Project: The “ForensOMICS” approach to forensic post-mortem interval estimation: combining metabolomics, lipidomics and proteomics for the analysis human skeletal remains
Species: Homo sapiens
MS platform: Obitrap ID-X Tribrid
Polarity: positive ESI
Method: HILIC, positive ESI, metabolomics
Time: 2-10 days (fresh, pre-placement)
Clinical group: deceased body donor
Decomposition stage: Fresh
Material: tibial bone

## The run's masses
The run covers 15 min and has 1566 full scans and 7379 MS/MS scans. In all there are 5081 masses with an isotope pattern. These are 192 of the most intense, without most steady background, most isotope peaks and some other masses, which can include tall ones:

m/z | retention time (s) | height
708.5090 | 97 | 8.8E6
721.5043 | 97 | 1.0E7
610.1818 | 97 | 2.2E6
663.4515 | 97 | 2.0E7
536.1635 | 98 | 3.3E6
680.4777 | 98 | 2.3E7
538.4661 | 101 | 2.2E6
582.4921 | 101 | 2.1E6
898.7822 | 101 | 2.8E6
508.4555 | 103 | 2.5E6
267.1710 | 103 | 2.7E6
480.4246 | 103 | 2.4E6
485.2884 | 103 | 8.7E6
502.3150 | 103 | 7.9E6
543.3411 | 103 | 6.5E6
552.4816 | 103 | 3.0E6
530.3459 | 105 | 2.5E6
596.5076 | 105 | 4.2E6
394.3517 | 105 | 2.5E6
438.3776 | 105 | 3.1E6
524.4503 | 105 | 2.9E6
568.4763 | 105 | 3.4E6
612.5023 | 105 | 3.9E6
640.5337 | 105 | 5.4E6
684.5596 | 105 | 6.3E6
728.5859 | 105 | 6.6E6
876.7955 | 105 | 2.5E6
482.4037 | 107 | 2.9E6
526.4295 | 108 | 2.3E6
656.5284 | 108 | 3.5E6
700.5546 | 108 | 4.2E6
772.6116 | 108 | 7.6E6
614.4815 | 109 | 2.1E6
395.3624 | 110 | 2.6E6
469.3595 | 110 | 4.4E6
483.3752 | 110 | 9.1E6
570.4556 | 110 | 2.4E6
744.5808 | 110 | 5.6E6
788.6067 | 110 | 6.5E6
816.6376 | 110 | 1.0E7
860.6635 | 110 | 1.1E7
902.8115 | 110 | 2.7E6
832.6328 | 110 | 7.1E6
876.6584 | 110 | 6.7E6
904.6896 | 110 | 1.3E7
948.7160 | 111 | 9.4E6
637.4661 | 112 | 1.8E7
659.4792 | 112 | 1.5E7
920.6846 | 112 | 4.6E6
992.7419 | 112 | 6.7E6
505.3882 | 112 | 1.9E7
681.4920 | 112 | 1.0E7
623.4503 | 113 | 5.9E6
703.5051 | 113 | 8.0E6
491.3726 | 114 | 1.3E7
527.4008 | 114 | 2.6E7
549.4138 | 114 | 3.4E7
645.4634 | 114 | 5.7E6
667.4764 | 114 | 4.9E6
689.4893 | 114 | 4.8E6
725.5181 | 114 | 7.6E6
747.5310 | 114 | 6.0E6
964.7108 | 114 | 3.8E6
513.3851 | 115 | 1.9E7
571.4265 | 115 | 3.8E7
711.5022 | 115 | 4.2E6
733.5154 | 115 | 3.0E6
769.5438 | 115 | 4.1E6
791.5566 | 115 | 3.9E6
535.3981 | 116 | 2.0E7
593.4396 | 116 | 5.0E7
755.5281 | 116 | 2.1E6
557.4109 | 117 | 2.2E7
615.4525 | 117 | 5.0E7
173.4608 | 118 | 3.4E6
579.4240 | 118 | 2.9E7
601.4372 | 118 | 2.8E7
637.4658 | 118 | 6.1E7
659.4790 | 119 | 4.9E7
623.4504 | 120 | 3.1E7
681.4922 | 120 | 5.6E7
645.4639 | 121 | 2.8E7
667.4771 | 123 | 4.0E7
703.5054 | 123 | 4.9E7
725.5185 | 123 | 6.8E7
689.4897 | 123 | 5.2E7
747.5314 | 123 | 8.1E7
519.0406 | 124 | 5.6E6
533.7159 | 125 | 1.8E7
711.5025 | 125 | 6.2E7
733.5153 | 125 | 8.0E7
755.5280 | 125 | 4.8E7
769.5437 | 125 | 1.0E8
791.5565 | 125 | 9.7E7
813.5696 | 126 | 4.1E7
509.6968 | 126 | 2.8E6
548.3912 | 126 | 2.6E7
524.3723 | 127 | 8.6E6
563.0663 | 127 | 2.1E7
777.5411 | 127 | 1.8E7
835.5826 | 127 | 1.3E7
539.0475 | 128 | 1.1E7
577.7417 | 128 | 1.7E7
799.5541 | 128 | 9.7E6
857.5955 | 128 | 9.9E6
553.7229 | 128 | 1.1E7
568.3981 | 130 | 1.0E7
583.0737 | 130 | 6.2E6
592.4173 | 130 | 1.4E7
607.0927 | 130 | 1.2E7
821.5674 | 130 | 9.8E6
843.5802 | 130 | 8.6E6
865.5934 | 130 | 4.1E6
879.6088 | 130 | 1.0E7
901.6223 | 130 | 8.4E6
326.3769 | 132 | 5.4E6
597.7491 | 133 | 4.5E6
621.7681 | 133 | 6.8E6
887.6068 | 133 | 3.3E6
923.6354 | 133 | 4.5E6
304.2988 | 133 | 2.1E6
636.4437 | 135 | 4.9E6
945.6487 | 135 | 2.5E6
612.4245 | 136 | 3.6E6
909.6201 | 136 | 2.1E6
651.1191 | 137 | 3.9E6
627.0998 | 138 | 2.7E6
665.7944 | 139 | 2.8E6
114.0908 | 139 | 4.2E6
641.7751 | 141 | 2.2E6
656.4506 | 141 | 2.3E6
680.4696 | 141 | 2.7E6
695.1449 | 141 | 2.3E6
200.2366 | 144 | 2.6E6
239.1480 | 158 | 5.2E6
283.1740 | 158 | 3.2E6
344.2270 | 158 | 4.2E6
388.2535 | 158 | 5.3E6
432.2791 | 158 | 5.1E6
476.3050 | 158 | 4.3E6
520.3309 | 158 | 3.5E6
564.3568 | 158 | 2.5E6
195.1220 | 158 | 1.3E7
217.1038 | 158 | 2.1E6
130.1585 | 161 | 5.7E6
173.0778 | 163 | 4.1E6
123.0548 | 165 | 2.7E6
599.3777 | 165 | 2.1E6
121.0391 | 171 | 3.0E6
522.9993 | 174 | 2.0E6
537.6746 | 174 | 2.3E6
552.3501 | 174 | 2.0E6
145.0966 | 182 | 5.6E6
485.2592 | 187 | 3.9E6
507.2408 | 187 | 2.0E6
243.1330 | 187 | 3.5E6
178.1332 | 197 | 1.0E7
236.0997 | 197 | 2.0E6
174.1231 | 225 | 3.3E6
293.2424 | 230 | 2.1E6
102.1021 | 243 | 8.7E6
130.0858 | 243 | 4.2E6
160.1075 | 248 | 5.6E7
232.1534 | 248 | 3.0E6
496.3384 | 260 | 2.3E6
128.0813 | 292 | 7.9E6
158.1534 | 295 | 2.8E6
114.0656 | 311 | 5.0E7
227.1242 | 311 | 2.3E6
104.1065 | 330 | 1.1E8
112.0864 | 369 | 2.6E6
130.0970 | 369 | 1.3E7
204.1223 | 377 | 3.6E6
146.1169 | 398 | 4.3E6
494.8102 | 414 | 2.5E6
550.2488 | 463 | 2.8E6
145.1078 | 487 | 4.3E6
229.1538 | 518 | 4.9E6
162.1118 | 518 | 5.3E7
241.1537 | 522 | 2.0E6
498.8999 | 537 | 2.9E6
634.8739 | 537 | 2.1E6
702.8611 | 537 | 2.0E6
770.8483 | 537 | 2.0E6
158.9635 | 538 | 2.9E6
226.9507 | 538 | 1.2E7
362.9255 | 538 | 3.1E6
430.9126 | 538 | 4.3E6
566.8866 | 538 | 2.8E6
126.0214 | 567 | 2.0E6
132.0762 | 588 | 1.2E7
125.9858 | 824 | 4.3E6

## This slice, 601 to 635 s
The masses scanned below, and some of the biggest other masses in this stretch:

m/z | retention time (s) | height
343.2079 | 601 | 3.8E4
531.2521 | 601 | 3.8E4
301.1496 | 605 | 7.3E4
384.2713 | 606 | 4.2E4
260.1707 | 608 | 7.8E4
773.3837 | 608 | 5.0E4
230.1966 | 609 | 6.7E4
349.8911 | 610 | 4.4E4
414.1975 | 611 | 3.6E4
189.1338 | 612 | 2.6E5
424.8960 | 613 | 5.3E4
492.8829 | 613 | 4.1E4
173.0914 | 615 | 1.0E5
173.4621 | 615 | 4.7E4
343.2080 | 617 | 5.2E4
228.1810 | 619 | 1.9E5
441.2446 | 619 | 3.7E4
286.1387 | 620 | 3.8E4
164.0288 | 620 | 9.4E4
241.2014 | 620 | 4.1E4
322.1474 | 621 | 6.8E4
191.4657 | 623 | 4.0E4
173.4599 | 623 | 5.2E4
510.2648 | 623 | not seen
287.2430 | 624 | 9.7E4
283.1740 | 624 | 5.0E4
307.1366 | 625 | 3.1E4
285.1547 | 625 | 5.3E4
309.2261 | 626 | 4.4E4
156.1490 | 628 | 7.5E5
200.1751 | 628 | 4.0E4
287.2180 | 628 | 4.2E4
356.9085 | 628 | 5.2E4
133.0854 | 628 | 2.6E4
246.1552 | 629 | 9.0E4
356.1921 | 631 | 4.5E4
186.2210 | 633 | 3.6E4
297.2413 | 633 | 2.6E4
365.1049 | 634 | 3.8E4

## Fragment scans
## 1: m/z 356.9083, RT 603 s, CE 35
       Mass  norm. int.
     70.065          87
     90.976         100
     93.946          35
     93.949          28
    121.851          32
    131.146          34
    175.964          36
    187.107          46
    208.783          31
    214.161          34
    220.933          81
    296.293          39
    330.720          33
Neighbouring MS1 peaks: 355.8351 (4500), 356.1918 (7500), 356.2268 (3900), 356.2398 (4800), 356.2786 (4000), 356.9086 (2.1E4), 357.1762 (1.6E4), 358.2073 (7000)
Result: Reads as inorganic or metal-containing ion. Estimated probability 0.65. The spectrum may be mixed.

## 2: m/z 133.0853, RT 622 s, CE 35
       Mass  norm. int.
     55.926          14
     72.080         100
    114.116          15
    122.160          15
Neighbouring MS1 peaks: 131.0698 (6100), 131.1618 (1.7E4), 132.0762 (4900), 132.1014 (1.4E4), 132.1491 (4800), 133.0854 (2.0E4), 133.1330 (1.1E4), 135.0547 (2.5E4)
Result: Composition C6H13O3+; not identified further. This scan alone may not settle the call. Some main peaks are unassigned, so the spectrum may be mixed.

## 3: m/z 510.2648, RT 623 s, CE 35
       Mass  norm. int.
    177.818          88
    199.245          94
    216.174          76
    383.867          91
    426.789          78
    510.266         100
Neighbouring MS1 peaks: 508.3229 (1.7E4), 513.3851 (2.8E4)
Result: Ion formula probably C22H36N7O7+. This scan alone may not settle the call. Some main peaks are unassigned, so the spectrum may be mixed.

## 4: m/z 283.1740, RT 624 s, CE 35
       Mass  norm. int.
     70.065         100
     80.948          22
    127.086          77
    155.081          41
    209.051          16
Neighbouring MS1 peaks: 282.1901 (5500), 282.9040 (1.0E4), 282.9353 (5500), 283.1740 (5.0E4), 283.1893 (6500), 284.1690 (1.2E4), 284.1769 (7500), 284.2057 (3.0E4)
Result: Unassigned.

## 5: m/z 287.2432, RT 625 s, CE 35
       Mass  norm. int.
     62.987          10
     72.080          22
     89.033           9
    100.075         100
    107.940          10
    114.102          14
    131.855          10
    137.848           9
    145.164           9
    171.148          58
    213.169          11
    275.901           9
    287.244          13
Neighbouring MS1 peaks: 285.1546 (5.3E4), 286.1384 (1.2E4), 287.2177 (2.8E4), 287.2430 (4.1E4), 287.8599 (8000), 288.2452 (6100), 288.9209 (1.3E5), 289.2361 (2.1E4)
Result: Tentatively N1,N12-Diacetylspermine, CC(=O)NCCCNCCCCNCCCNC(C)=O (C14H30N4O2, [M+H]+). Estimated probability 0.68. Class: Carboximidic acids and derivatives.
Peaks: 72.080 C4H10N+; 100.075 C5H10NO+ (loss of C9H21N3O); 114.102 C5H12N3+ (loss of C9H19NO2); 171.148 C9H19N2O+ (loss of C5H12N2O); 213.169 C10H21N4O+ (loss of C4H10O); 287.244 C14H31N4O2+ precursor
Candidates for C14H30N4O2 [M+H]+, with the chance of each: N1,N12-Diacetylspermine, CC(=O)NCCCNCCCCNCCCNC(C)=O, p=68%; other, p=32%

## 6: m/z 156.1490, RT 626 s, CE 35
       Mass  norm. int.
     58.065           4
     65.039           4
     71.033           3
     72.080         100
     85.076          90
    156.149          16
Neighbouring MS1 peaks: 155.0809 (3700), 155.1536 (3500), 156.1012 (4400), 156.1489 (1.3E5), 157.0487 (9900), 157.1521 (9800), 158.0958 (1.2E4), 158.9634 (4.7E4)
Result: C8H18N3+; most likely C8H17N3 as [M+H]+. No structure assigned. Estimated probability 0.96.
Peaks: 58.065 C3H8N+ (loss of C5H10N2); 72.080 C4H10N+ (loss of C4H8N2); 85.076 C4H9N2+ (loss of C4H9N); 156.149 C8H18N3+ precursor

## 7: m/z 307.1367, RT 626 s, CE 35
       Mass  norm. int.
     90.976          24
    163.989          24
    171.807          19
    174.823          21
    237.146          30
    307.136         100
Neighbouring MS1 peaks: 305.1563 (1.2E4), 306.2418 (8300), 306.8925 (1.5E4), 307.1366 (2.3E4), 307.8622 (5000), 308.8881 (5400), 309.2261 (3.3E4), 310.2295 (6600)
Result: Composition C12H20N4NaO4+; not identified further. Another ion of the same compound would help confirm this.

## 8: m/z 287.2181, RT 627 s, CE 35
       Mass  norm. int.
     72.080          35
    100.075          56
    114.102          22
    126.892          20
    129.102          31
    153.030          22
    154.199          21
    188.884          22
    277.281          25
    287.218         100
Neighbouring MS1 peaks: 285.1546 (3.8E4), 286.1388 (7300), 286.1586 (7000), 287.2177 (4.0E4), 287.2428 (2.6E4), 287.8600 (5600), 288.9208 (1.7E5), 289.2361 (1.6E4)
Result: C12H27N6O2+; most likely C12H26N6O2 as [M+H]+. No structure assigned. Estimated probability 0.80. Class: Carboxylic acids and derivatives. This scan alone may not settle the call.
Peaks: 72.080 C4H10N+; 100.075 C5H10NO+ (loss of C7H17N5O); 114.102 C5H12N3+ (loss of C7H15N3O2); 129.102 C6H13N2O+ (loss of C6H14N4O); 287.218 C12H27N6O2+ precursor
Candidates for C12H26N6O2 [M+H]+, with the chance of each: CC(C)C(NC(=O)CN)C(=O)NCCCCN=C(N)N (in silico), p=14%; other, p=86%

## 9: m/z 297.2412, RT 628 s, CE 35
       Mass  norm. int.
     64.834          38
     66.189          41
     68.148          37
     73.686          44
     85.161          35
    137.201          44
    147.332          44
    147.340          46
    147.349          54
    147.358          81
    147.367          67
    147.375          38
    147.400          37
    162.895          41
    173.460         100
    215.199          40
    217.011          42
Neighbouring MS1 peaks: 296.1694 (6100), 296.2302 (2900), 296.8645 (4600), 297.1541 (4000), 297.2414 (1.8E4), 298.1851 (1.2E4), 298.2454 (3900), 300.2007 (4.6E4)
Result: Ion formula probably C18H33O3+. Some main peaks are unassigned, so the spectrum may be mixed.

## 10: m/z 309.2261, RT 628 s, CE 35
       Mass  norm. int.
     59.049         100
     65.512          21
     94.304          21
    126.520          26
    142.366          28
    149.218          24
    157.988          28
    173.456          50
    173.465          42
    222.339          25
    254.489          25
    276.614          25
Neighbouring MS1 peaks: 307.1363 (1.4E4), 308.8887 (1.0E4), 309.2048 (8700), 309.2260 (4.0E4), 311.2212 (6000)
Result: Ion formula probably C15H33O6+. This scan alone may not settle the call. Some main peaks are unassigned, so the spectrum may be mixed.

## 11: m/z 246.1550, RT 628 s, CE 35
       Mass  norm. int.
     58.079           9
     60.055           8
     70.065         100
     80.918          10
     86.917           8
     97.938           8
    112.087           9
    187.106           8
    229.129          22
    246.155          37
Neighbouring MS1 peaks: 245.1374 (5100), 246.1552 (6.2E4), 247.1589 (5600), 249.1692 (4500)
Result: C9H20N5O3+; most likely C9H19N5O3 as [M+H]+. No structure assigned. Estimated probability 0.97. Class: Carboxylic acids and derivatives.
Peaks: 70.065 C4H8N+ (loss of C5H12N4O3); 112.087 C5H10N3+ (loss of C4H10N2O3); 187.106 C8H15N2O3+ (loss of CH5N3); 229.129 C9H17N4O3+ (loss of NH3); 246.155 C9H20N5O3+ precursor
Candidates for C9H19N5O3 [M+H]+, with the chance of each: Arginylalanine, CC(NC(=O)C(N)CCCNC(=N)N)C(=O)O, p=10%; other, p=90%

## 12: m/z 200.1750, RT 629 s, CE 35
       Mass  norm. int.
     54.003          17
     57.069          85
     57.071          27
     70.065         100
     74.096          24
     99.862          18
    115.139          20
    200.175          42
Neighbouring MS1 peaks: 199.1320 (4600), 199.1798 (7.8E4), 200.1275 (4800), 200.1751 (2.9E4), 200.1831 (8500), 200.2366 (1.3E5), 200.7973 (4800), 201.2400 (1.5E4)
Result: C10H22N3O+; most likely C10H21N3O as [M+H]+. No structure assigned. Estimated probability 0.73. The spectrum may be mixed.
Peaks: 57.069 C4H9+ (loss of C6H13N3O); 70.065 C4H8N+ (loss of C6H14N2O); 74.096 C4H12N+ (loss of C6H10N2O); 200.175 C10H22N3O+ precursor
Candidates for C10H21N3O [M+H]+, with the chance of each: Diethylcarbamazine, CCN(CC)C(=O)N1CCN(C)CC1, p=12%; other, p=88%

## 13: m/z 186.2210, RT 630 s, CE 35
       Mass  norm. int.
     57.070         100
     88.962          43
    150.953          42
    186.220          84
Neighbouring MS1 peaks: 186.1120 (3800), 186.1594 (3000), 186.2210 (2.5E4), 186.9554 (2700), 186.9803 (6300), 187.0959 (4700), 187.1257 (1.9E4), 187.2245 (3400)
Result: Composition C12H28N+; not identified further. Estimated probability 0.99. Class: Organonitrogen compounds.
Peaks: 57.070 C4H9+ (loss of C8H19N); 186.220 C12H28N+ precursor

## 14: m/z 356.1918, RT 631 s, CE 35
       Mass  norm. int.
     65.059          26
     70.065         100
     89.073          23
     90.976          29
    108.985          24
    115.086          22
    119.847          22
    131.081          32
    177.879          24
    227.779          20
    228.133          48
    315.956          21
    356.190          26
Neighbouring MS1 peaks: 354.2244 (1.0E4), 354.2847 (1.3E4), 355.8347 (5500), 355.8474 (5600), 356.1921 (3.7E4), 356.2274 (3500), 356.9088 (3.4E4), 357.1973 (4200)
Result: C15H26N5O5+; most likely C15H25N5O5 as [M+H]+. No structure assigned. Estimated probability 0.90. Class: Polypeptides. This scan alone may not settle the call.
Peaks: 70.065 C4H8N+; 115.086 C5H11N2O+; 131.081 C5H11N2O2+; 228.133 C10H18N3O3+ (loss of C5H8N2O2); 356.190 C15H26N5O5+ precursor

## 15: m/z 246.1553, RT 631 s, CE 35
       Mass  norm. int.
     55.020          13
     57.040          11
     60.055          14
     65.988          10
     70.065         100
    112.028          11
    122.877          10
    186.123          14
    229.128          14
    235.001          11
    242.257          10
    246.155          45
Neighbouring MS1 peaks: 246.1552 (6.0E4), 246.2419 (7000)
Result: C9H20N5O3+; most likely C9H19N5O3 as [M+H]+. No structure assigned. Estimated probability 0.92. Class: Carboxylic acids and derivatives. This scan alone may not settle the call.
Peaks: 70.065 C4H8N+ (loss of C5H12N4O3); 186.123 C8H16N3O2+ (loss of CH4N2O); 229.128 C9H17N4O3+ (loss of NH3); 246.155 C9H20N5O3+ precursor
Candidates for C9H19N5O3 [M+H]+, with the chance of each: Arginylalanine, CC(NC(=O)C(N)CCCNC(=N)N)C(=O)O, p=38%; alanylarginine, CC(N)C(=O)NC(CCCN=C(N)N)C(=O)O, p=4%; other, p=58%

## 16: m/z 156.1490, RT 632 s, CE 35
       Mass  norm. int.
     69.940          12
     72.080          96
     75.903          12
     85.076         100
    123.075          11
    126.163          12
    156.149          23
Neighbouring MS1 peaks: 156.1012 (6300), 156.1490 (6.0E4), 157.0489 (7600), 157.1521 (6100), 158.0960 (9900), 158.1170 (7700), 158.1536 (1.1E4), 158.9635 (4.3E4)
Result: Composition C8H18N3+; not identified further. Estimated probability 0.95.
Peaks: 72.080 C4H10N+ (loss of C4H8N2); 85.076 C4H9N2+ (loss of C4H9N); 156.149 C8H18N3+ precursor
Candidates for C8H17N3 [M+H]+, with the chance of each: N-(1,4,5,6-tetrahydropyrimidin-2-ylmethyl)propan-2-amine, CC(C)NCC1=NCCCN1, p=9%; 2-methyl-1,3,4,6,7,8,9,9a-octahydropyrazino[1,2-a]pyrazine, CN1CCN2CCNCC2C1, p=4%; other, p=87%

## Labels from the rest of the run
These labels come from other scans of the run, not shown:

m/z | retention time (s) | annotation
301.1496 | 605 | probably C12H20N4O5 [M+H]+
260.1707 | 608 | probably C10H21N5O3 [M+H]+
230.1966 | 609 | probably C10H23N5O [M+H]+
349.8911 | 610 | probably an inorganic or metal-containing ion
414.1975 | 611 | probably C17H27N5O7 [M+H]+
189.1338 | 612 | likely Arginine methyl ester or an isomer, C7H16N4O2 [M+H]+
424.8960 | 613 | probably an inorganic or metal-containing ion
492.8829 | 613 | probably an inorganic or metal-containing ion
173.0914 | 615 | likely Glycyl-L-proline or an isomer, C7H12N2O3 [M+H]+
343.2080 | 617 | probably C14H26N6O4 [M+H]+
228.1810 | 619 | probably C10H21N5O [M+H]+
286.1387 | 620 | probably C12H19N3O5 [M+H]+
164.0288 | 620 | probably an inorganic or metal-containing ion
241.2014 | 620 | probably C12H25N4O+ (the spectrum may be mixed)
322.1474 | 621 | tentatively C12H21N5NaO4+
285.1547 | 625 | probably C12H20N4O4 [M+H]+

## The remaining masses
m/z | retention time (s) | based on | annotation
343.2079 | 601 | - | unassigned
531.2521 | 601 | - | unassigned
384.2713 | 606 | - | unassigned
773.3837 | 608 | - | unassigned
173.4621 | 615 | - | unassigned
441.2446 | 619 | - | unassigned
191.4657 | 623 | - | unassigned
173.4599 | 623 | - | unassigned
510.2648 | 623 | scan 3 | tentatively C22H36N7O7+ (the spectrum may be mixed) (not in the survey scan, so doubtful)
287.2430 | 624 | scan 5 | tentatively N1,N12-Diacetylspermine, C14H30N4O2 [M+H]+
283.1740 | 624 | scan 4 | unassigned
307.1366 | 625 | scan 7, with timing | probably [M+Na]+ of the molecule that gives 285.1547 (C12H20N4O4)
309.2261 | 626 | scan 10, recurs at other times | tentatively C15H33O6+ (the spectrum may be mixed) (perhaps background, or a peak's tail)
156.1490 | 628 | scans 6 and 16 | probably C8H17N3 [M+H]+
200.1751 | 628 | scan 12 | probably C10H21N3O [M+H]+ (the spectrum may be mixed)
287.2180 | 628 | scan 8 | probably C12H26N6O2 [M+H]+
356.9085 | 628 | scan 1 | probably an inorganic or metal-containing ion
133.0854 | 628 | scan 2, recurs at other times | probably C6H13O3+ (the spectrum may be mixed) (perhaps background, or a peak's tail)
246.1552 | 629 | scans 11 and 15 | probably C9H19N5O3 [M+H]+
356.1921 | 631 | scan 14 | probably C15H25N5O5 [M+H]+
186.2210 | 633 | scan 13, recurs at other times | C12H28N+ (perhaps background, or a peak's tail)
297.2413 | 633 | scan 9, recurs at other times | tentatively C18H33O3+ (the spectrum may be mixed) (perhaps background, or a peak's tail)
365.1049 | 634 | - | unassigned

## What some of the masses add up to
- At 625 s, 2 masses probably come from one molecule, C12H20N4O4: 285.1547 [M+H]+ and 307.1366 [M+Na]+.